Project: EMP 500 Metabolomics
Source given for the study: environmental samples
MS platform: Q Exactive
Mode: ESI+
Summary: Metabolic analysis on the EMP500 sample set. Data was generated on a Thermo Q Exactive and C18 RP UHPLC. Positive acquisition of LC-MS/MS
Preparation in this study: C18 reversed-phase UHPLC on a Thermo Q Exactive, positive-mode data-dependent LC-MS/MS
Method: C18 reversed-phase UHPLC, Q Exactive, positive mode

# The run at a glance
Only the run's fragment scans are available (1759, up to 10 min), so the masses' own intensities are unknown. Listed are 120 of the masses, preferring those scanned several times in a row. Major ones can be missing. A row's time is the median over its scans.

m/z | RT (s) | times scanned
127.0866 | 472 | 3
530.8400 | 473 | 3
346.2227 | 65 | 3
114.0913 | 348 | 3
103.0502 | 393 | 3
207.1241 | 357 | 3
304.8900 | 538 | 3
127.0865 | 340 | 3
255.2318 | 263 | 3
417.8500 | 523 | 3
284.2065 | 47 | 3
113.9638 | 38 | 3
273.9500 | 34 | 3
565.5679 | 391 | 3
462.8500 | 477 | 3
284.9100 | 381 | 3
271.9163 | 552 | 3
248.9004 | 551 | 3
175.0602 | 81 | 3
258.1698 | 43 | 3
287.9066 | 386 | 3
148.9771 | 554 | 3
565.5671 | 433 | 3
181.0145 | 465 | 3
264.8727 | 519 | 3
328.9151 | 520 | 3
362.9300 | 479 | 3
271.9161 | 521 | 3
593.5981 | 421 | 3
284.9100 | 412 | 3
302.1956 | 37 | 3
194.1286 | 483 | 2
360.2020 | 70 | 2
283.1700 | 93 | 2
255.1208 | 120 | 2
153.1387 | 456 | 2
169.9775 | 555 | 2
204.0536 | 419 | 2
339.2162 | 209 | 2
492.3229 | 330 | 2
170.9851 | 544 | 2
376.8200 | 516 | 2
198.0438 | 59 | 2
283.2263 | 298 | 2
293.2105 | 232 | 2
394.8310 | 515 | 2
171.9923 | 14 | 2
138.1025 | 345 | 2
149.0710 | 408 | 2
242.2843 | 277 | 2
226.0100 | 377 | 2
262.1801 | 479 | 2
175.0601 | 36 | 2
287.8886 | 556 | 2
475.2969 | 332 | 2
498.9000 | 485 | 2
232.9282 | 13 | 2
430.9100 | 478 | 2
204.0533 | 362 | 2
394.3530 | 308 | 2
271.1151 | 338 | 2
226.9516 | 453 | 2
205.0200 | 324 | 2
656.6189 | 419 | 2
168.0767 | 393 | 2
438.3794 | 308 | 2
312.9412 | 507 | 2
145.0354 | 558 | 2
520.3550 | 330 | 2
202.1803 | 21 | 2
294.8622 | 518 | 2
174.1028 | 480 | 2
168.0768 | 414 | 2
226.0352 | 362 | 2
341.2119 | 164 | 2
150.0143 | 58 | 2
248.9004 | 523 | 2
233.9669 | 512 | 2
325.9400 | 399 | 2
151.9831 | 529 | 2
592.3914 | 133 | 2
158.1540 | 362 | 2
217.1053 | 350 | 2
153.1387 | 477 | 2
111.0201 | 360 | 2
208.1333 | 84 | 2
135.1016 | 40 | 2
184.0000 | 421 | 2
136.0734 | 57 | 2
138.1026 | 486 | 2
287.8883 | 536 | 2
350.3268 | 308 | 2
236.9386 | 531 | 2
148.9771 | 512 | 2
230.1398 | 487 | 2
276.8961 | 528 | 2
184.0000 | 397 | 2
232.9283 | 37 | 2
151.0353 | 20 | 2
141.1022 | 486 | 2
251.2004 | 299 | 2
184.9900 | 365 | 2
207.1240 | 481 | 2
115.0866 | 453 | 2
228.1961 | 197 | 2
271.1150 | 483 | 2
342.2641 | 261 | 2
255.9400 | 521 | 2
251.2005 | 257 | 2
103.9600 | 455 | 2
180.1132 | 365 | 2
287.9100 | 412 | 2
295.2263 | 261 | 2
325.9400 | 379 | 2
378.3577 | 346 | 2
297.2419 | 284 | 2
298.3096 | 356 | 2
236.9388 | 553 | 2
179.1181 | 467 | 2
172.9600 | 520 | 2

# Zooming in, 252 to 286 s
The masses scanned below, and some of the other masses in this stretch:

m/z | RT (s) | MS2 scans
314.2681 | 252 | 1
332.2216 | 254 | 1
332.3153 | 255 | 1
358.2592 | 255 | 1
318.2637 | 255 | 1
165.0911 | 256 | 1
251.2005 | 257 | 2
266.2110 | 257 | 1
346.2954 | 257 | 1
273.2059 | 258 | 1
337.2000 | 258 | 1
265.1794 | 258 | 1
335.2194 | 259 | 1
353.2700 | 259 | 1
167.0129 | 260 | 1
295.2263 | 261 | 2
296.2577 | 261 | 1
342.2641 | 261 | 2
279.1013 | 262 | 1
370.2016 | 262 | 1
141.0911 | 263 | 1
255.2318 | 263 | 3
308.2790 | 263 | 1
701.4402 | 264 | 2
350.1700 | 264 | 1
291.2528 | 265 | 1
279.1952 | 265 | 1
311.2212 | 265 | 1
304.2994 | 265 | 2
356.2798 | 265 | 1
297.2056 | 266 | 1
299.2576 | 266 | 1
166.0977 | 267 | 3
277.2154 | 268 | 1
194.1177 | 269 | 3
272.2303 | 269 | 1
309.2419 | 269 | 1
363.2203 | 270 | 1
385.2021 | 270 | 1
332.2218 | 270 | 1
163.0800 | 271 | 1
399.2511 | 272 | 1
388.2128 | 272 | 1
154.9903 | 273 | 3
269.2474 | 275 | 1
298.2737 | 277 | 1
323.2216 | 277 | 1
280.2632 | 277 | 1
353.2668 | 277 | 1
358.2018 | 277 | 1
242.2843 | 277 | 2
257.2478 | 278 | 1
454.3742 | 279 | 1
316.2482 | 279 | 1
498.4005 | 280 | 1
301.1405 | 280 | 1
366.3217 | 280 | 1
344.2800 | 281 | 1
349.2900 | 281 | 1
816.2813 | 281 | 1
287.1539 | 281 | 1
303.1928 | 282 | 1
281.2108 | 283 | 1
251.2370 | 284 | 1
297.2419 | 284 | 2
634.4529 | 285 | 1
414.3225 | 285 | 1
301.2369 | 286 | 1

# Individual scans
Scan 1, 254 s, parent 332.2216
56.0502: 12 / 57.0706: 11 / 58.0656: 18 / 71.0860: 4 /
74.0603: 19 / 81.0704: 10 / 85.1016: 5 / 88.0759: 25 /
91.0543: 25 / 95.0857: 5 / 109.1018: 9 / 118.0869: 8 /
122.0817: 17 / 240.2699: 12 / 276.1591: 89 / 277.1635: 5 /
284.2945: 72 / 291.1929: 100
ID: Composition C20H30NO3+; not identified further. Estimated probability 0.92.
Assigned peaks:
  56.0502: C3H6N+
  57.0706: C4H9+
  58.0656: C3H8N+
  71.0860: C5H11+
  74.0603: C3H8NO+
  81.0704: C6H9+
  85.1016: C6H13+
  88.0759: C4H10NO+
  91.0543: C7H7+
  95.0857: C7H11+
  109.1018: C8H13+
  118.0869: C5H12NO2+
  122.0817: C4H12NO3+
  276.1591: C16H22NO3+ (C4H8 lost)

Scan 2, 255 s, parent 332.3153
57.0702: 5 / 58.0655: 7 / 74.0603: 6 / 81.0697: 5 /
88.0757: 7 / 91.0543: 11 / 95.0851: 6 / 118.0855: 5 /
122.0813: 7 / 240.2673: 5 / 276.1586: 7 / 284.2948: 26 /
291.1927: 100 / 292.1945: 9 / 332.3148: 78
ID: Tentative composition C19H42NO3+. This scan alone may not settle the call.

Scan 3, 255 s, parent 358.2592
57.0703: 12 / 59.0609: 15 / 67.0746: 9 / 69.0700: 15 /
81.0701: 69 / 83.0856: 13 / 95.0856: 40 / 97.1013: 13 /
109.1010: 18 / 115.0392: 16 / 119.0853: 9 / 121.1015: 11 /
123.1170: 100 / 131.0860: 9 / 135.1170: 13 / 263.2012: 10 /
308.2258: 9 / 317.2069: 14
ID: Tentative composition C19H36NO5+. Estimated probability 0.60.
Assigned peaks:
  57.0703: C4H9+
  69.0700: C5H9+
  81.0701: C6H9+
  83.0856: C6H11+
  95.0856: C7H11+
  97.1013: C7H13+
  109.1010: C8H13+
  115.0392: C5H7O3+
  119.0853: C9H11+
  121.1015: C9H13+
  123.1170: C9H15+
  131.0860: C10H11+
  135.1170: C10H15+
  263.2012: C17H27O2+

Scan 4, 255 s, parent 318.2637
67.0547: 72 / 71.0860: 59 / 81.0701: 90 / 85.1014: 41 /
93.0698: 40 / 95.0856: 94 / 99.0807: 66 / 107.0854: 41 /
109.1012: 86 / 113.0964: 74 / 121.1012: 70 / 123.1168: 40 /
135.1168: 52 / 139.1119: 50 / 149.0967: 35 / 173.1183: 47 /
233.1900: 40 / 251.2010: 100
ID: Likely formula C17H32O4 ([M+NH4]+, ion C17H36NO4+). Estimated probability 0.98.
Assigned peaks:
  67.0547: C5H7+
  71.0860: C5H11+
  81.0701: C6H9+
  85.1014: C6H13+
  93.0698: C7H9+
  95.0856: C7H11+
  99.0807: C6H11O+
  107.0854: C8H11+
  109.1012: C8H13+
  113.0964: C7H13O+
  121.1012: C9H13+
  123.1168: C9H15+
  135.1168: C10H15+
  139.1119: C9H15O+
  149.0967: C10H13O+
  173.1183: C9H17O3+
  233.1900: C16H25O+
  251.2010: C16H27O2+

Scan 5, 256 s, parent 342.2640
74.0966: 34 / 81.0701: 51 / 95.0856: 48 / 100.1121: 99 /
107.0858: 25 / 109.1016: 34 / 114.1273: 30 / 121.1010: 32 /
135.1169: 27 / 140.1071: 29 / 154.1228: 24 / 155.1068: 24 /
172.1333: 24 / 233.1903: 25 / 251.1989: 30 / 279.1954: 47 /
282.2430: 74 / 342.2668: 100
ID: Precursor loses C2H4O2 to 282.2430. Formula candidates: C19H36NO4+, score 0.84. Under C19H36NO4+: assigned product ions: 282.2430 C17H32NO2+, 279.1954 C17H27O3+, 233.1903 C16H25O+, 172.1333 C9H18NO2+, 155.1068 C9H15O2+, 154.1228 C9H16NO+, 140.1071 C8H14NO+, 135.1169 C10H15+, 121.1010 C9H13+, 114.1273 C7H16N+, 109.1016 C8H13+, 107.0858 C8H11+, 100.1121 C6H14N+, 95.0856 C7H11+, 81.0701 C6H9+, 74.0966 C4H12N+. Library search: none.

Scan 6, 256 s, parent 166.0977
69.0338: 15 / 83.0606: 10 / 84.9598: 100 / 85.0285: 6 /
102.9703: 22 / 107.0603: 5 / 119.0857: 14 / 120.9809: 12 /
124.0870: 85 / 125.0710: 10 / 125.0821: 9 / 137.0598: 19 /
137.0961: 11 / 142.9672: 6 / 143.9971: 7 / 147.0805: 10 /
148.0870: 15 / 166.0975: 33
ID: Tentative composition C8H12N3O+.

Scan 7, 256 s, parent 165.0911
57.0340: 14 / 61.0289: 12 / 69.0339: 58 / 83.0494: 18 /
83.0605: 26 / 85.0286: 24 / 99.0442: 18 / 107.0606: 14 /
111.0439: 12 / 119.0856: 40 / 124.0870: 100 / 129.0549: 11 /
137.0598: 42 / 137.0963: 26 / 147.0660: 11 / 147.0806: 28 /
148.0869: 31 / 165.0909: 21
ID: Composition C10H13O2+; not identified further. Estimated probability 0.97.
Assigned peaks:
  57.0340: C3H5O+
  61.0289: C2H5O2+
  69.0339: C4H5O+ (C6H8O lost)
  83.0494: C5H7O+ (C5H6O lost)
  85.0286: C4H5O2+ (C6H8 lost)
  99.0442: C5H7O2+ (C5H6 lost)
  111.0439: C6H7O2+ (C4H6 lost)
  119.0856: C9H11+ (CH2O2 lost)
  137.0598: C8H9O2+ (C2H4 lost)
  137.0963: C9H13O+ (CO lost)
  147.0806: C10H11O+ (H2O lost)
  165.0909: C10H13O2+ (precursor)

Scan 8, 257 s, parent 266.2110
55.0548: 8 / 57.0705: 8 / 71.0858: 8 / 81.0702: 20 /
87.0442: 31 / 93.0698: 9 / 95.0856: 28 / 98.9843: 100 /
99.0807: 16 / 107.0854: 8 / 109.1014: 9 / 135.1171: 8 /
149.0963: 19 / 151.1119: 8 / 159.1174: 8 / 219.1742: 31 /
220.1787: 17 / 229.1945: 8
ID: Tentative composition C16H28NO2+. Estimated probability 0.59.
Assigned peaks:
  55.0548: C4H7+
  57.0705: C4H9+
  71.0858: C5H11+
  81.0702: C6H9+
  87.0442: C4H7O2+
  93.0698: C7H9+
  95.0856: C7H11+
  99.0807: C6H11O+
  107.0854: C8H11+
  109.1014: C8H13+
  135.1171: C10H15+
  149.0963: C10H13O+
  151.1119: C10H15O+
  219.1742: C15H23O+ (CH5NO lost)

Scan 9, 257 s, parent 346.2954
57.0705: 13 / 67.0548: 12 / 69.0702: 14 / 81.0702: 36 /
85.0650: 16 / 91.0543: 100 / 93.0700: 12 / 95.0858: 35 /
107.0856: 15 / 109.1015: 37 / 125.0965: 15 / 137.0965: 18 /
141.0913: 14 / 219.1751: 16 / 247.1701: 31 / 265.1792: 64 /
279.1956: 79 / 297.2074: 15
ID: Composition C19H40NO4+; not identified further. This scan alone may not settle the call. Estimated probability 0.96.
Assigned peaks:
  57.0705: C4H9+
  67.0548: C5H7+
  69.0702: C5H9+
  81.0702: C6H9+
  85.0650: C5H9O+
  91.0543: C7H7+
  93.0700: C7H9+
  95.0858: C7H11+
  107.0856: C8H11+
  109.1015: C8H13+
  125.0965: C8H13O+
  137.0965: C9H13O+
  141.0913: C8H13O2+

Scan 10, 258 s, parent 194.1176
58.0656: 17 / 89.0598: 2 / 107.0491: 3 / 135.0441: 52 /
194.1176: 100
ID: Likely formula C11H16NO2 ([M]+, ion C11H16NO2+). Estimated probability 0.88.
Chance of each structure for C11H16NO2 [M]+:
  57% (4-carboxyphenyl)methyl-trimethylazanium, C[N+](C)(C)Cc1ccc(C(=O)O)cc1
  6% (3-carboxyphenyl)methyl-trimethylazanium, C[N+](C)(C)Cc1cccc(C(=O)O)c1
  37% not listed
Assigned peaks:
  58.0656: C3H8N+
  107.0491: C7H7O+ (C4H9NO lost)
  135.0441: C8H7O2+ (C3H9N lost)
  194.1176: C11H16NO2+ (precursor)

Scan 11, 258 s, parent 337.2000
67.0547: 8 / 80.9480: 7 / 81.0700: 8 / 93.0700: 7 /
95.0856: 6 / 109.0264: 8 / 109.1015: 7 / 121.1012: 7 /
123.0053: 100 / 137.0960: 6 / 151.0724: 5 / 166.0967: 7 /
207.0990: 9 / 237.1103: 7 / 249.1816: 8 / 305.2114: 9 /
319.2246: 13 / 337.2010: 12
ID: Composition C19H29O5+; not identified further. This scan alone may not settle the call.

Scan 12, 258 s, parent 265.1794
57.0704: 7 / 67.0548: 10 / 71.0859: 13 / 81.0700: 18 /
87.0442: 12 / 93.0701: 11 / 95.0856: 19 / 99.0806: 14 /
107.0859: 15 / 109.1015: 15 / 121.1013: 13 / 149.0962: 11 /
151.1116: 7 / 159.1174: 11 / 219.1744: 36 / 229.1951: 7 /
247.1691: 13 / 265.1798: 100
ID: Composition C16H25O3+; not identified further. This scan alone may not settle the call. Estimated probability 0.91.
Assigned peaks:
  57.0704: C4H9+
  67.0548: C5H7+
  71.0859: C5H11+
  81.0700: C6H9+
  87.0442: C4H7O2+
  93.0701: C7H9+
  95.0856: C7H11+
  99.0806: C6H11O+
  107.0859: C8H11+
  109.1015: C8H13+
  121.1013: C9H13+
  149.0962: C10H13O+
  151.1116: C10H15O+
  159.1174: C12H15+
  219.1744: C15H23O+ (CH2O2 lost)
  247.1691: C16H23O2+ (H2O lost)
  265.1798: C16H25O3+ (precursor)

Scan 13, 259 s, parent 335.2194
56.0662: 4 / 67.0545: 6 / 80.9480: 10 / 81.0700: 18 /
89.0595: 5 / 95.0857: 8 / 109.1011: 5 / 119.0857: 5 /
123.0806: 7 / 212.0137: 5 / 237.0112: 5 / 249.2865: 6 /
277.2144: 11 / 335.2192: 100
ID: Fragments with one fitting formula: 119.0857 C9H11+, 109.1011 C8H13+, 95.0857 C7H11+, 89.0595 C4H9O2+, 81.0700 C6H9+, 67.0545 C5H7+. Possible markers: 89.0595 (polyethylene glycol unit). No formula scored well. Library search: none.

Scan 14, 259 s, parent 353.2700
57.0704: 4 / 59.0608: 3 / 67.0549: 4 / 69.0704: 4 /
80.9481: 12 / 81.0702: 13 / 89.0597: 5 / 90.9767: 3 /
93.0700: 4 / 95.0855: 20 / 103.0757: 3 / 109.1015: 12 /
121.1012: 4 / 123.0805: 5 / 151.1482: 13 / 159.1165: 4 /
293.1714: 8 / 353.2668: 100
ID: Tentative composition C21H37O4+. Estimated probability 0.77.
Assigned peaks:
  57.0704: C4H9+
  67.0549: C5H7+
  69.0704: C5H9+
  81.0702: C6H9+
  93.0700: C7H9+
  95.0855: C7H11+
  103.0757: C5H11O2+
  109.1015: C8H13+
  121.1012: C9H13+
  123.0805: C8H11O+
  151.1482: C11H19+
  159.1165: C12H15+
  353.2668: C21H37O4+ (precursor)

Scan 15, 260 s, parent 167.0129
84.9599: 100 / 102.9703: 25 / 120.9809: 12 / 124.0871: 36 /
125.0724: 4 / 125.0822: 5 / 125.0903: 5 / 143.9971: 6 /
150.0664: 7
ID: Likely calcium adduct ion: CaC5H7N2O2+. Estimated probability 0.89.

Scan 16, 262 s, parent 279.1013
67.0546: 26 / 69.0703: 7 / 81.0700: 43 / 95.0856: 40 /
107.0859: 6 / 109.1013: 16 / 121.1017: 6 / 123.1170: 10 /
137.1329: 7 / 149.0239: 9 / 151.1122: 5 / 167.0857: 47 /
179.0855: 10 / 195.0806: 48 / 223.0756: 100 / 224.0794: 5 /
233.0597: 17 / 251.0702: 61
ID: Likely formula C18H14O3 ([M+H]+, ion C18H15O3+). Estimated probability 0.81.
Chance of each structure:
  49% 2-ethoxy-3-phenylnaphthalene-1,4-dione, CCOC1=C(c2ccccc2)C(=O)c2ccccc2C1=O as [M+H]+
  7% 2-ethoxy-6-phenylnaphthalene-1,4-dione, CCOC1=CC(=O)c2cc(-c3ccccc3)ccc2C1=O as [M+H]+
  4% ethyl 2-[3-(2-hydroxyphenyl)prop-2-enoyl]benzoate, CCOC(=O)c1ccccc1C(=O)C=Cc1ccccc1O as [M+H-H2O]+
  3% CCOC1=C(c2ccccc2)C(=O)C(=O)c2ccccc21 as [M+H]+ (in silico)
  37% not listed
Assigned peaks:
  67.0546: C5H7+
  81.0700: C6H9+
  149.0239: C8H5O3+
  167.0857: C13H11+
  179.0855: C14H11+
  195.0806: C14H11O+ (C4H4O2 lost)
  223.0756: C15H11O2+ (C3H4O lost)
  233.0597: C16H9O2+ (C2H6O lost)
  251.0702: C16H11O3+ (C2H4 lost)

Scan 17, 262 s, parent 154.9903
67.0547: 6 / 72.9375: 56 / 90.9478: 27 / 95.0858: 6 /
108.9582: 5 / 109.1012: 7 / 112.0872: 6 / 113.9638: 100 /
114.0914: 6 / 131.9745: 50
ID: Likely inorganic or metal-containing ion. Estimated probability 0.80.

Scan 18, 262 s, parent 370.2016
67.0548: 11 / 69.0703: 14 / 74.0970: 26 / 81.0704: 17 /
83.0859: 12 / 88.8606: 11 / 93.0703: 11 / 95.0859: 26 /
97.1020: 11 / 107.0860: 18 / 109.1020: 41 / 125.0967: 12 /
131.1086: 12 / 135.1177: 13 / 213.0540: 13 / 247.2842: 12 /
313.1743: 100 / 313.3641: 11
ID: Tentative composition C22H28NO4+. This scan alone may not settle the call. Estimated probability 0.78.
Assigned peaks:
  67.0548: C5H7+
  69.0703: C5H9+
  81.0704: C6H9+
  83.0859: C6H11+
  93.0703: C7H9+
  95.0859: C7H11+
  97.1020: C7H13+
  107.0860: C8H11+
  109.1020: C8H13+
  125.0967: C8H13O+
  135.1177: C10H15+
  213.0540: C13H9O3+

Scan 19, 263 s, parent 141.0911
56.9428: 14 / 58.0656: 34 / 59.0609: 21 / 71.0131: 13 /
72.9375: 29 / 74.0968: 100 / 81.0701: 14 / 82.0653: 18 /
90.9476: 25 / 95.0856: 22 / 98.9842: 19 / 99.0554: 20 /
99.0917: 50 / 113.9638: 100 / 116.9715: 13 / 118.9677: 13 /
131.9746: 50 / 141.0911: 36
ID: Likely formula C8H12O2 ([M+H]+, ion C8H13O2+). Much of the strong signal is not assigned to this ion.

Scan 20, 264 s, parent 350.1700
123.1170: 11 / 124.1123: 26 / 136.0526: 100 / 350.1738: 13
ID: Fragments with one fitting formula: 124.1123 C8H14N+, 123.1170 C9H15+. Formula candidates: C17H24N3O5+, score 0.26. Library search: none.

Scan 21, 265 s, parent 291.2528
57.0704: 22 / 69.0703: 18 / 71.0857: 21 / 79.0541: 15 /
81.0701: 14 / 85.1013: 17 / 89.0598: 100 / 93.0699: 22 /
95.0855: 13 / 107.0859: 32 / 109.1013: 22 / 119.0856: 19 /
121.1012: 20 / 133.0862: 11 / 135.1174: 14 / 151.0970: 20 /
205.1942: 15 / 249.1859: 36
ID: Likely formula C16H34O4 ([M+H]+, ion C16H35O4+). Estimated probability 0.72.
Chance of each structure for C16H34O4 [M+H]+:
  14% 2-[2-[2-(7-methylnonoxy)ethoxy]ethoxy]ethanol, CCC(C)CCCCCCOCCOCCOCCO
  7% 2-[2-(2-decoxyethoxy)ethoxy]ethanol, CCCCCCCCCCOCCOCCOCCO
  4% Luperox 101, CC(C)(C)OOC(C)(C)CCC(C)(C)OOC(C)(C)C
  4% 2-[2-(2-hydroxyethoxy)dodecoxy]ethanol, CCCCCCCCCCC(COCCO)OCCO
  3% 2-[2-[2-(2-methylnonoxy)ethoxy]ethoxy]ethanol, CCCCCCCC(C)COCCOCCOCCO
  68% not listed
Assigned peaks:
  57.0704: C4H9+
  69.0703: C5H9+
  71.0857: C5H11+
  79.0541: C6H7+
  81.0701: C6H9+
  85.1013: C6H13+
  93.0699: C7H9+
  95.0855: C7H11+
  107.0859: C8H11+
  109.1013: C8H13+
  119.0856: C9H11+
  121.1012: C9H13+
  135.1174: C10H15+
  151.0970: C6H15O4+
  205.1942: C15H25+

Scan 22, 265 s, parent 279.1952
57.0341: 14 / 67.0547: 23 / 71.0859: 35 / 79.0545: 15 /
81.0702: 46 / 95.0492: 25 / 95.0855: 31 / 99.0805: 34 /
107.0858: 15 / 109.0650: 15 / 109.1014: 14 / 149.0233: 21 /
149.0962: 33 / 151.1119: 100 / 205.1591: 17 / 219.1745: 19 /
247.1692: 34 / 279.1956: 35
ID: Level 3: related to FA 18:3;O, with -CH4 (-16.0313 Da). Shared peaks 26, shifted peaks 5. So [M+H]+ of C17H26O3. The formula is firmer than the structure.
Assigned peaks:
  57.0341: C3H5O+
  67.0547: C5H7+
  71.0859: C5H11+
  79.0545: C6H7+
  81.0702: C6H9+
  95.0492: C6H7O+
  95.0855: C7H11+
  99.0805: C6H11O+
  107.0858: C8H11+
  109.0650: C7H9O+
  109.1014: C8H13+
  149.0962: C10H13O+
  151.1119: C10H15O+
  279.1956: C17H27O3+ (precursor)

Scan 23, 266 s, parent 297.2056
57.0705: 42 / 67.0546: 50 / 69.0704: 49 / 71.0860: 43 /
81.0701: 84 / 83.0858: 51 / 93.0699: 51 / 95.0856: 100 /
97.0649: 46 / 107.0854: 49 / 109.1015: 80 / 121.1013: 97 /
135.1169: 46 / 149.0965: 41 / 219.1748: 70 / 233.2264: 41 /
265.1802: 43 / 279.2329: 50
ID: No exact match. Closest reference: FA 18:3;O ([M+H]+ 295.2268), shifted by +1.9793 (+O -CH2). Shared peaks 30, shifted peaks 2. Likely C17H28O4, observed as [M+H]+. The formula is firmer than the structure.
Assigned peaks:
  57.0705: C4H9+
  67.0546: C5H7+
  69.0704: C5H9+
  71.0860: C5H11+
  81.0701: C6H9+
  83.0858: C6H11+
  93.0699: C7H9+
  95.0856: C7H11+
  97.0649: C6H9O+
  107.0854: C8H11+
  109.1015: C8H13+
  121.1013: C9H13+
  135.1169: C10H15+
  149.0965: C10H13O+

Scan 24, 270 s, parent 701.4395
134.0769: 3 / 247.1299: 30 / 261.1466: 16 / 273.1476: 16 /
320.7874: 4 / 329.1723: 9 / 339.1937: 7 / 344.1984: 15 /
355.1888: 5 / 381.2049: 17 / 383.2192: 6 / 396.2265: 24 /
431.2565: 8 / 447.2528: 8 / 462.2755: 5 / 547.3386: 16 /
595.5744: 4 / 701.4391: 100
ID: Formula candidates: C43H56F3N4O+, score 0.37. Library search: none.

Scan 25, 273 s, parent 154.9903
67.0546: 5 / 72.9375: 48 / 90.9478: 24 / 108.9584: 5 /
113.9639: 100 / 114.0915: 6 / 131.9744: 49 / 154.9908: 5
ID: Likely inorganic or metal-containing ion. Estimated probability 0.80.

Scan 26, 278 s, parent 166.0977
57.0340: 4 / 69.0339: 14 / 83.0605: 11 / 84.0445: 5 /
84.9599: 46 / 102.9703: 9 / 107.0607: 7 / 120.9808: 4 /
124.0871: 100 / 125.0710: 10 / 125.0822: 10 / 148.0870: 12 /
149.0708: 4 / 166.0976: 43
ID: Likely formula C8H11N3O ([M+H]+, ion C8H12N3O+). Estimated probability 0.78.
Assigned peaks:
  57.0340: C3H5O+
  69.0339: C4H5O+ (C4H7N3 lost)
  83.0605: C4H7N2+ (C4H5NO lost)
  84.0445: C4H6NO+ (C4H6N2 lost)
  107.0607: C6H7N2+ (C2H5NO lost)
  124.0871: C6H10N3+ (C2H2O lost)
  125.0710: C6H9N2O+ (C2H3N lost)
  148.0870: C8H10N3+ (H2O lost)
  149.0708: C8H9N2O+ (NH3 lost)
  166.0976: C8H12N3O+ (precursor)

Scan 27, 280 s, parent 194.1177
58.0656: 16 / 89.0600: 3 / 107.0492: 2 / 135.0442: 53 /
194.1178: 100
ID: Likely formula C11H16NO2 ([M]+, ion C11H16NO2+). Estimated probability 0.88.
Chance of each structure for C11H16NO2 [M]+:
  57% (4-carboxyphenyl)methyl-trimethylazanium, C[N+](C)(C)Cc1ccc(C(=O)O)cc1
  6% (3-carboxyphenyl)methyl-trimethylazanium, C[N+](C)(C)Cc1cccc(C(=O)O)c1
  37% not listed
Assigned peaks:
  58.0656: C3H8N+
  107.0492: C7H7O+ (C4H9NO lost)
  135.0442: C8H7O2+ (C3H9N lost)
  194.1178: C11H16NO2+ (precursor)

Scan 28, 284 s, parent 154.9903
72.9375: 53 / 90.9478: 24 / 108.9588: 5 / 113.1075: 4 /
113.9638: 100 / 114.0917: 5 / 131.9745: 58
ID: Likely inorganic or metal-containing ion. Estimated probability 0.80.

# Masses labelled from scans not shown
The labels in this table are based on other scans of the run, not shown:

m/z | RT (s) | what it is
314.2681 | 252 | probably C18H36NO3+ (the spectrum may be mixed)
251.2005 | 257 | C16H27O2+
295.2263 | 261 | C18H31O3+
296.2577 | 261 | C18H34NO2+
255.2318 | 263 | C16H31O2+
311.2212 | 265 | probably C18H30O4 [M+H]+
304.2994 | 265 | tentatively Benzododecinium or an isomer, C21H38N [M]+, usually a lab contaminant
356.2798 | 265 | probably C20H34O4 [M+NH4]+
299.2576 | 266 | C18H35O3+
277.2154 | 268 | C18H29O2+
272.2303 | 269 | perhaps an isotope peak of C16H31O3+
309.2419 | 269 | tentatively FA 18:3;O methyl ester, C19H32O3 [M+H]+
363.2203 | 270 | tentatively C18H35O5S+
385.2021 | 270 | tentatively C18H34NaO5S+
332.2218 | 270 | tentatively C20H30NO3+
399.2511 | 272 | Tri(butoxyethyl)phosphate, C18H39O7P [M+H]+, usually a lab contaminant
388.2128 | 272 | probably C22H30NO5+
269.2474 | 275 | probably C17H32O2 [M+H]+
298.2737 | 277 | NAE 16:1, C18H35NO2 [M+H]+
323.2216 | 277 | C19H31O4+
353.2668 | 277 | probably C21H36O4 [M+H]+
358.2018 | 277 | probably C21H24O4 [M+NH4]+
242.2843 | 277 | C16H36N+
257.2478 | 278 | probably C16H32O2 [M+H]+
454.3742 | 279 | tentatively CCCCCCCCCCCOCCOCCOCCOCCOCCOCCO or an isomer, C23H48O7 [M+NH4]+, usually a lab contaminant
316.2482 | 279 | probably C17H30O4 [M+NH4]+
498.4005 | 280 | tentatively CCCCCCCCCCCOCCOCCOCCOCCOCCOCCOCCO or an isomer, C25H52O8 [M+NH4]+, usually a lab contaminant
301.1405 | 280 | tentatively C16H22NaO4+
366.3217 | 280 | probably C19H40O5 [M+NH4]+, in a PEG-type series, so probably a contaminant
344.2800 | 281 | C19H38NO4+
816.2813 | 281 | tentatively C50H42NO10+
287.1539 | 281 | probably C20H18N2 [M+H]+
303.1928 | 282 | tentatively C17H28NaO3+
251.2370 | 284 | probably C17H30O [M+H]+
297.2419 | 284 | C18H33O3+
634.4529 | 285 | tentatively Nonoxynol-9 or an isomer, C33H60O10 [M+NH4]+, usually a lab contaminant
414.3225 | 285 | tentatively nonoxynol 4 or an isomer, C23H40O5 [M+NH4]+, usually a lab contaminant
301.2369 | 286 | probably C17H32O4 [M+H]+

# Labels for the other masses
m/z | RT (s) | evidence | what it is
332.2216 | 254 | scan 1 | C20H30NO3+
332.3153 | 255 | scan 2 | tentatively C19H42NO3+
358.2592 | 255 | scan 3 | tentatively C19H36NO5+
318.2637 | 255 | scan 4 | probably C17H32O4 [M+NH4]+
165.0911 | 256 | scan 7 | C10H13O2+
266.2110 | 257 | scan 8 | tentatively C16H28NO2+
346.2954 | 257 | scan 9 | probably C19H40NO4+
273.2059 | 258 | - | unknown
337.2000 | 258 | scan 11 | probably C19H29O5+
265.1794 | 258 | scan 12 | probably C16H25O3+
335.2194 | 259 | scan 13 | unknown
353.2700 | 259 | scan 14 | tentatively C21H37O4+
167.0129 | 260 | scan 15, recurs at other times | probably a calcium adduct ion (perhaps background, or a peak's tail)
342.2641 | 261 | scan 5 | unknown
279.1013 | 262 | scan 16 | probably C18H14O3 [M+H]+
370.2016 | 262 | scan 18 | tentatively C22H28NO4+
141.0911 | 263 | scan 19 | probably C8H12O2 [M+H]+ (the spectrum may be mixed)
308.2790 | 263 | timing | probably [M+NH4]+ of the molecule that gives 291.2528 (C16H34O4)
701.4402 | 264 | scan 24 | unknown
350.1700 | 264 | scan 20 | unknown
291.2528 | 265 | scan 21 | probably C16H34O4 [M+H]+
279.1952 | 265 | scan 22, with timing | probably [M+H-H2O]+ of the molecule that gives 297.2056 (C17H28O4)
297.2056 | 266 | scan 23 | probably C17H28O4 [M+H]+
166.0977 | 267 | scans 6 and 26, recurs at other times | probably C8H11N3O [M+H]+ (perhaps background, or a peak's tail)
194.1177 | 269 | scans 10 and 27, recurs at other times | probably C11H16NO2 [M]+ (perhaps background, or a peak's tail)
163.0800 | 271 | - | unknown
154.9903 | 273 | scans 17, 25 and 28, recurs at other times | probably an inorganic or metal-containing ion (perhaps background, or a peak's tail)
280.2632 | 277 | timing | probably [M+H-H2O]+ of the molecule that gives 298.2737 (NAE 16:1)
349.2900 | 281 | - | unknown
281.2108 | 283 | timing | probably [M+H-H2O]+ of the molecule that gives 316.2482 (C17H30O4)

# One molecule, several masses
- At 265 s, 2 masses probably come from one molecule, C16H34O4: 291.2528 [M+H]+ and 308.2790 [M+NH4]+.
- At 266 s, 2 masses probably come from one molecule, C17H28O4: 297.2056 [M+H]+ and 279.1952 [M+H-H2O]+.
- At 277 s, 2 masses probably come from one molecule, NAE 16:1 (C18H35NO2): 298.2737 [M+H]+ and 280.2632 [M+H-H2O]+.
- At 279 s, 2 masses probably come from one molecule, C17H30O4: 316.2482 [M+NH4]+ and 281.2108 [M+H-H2O]+.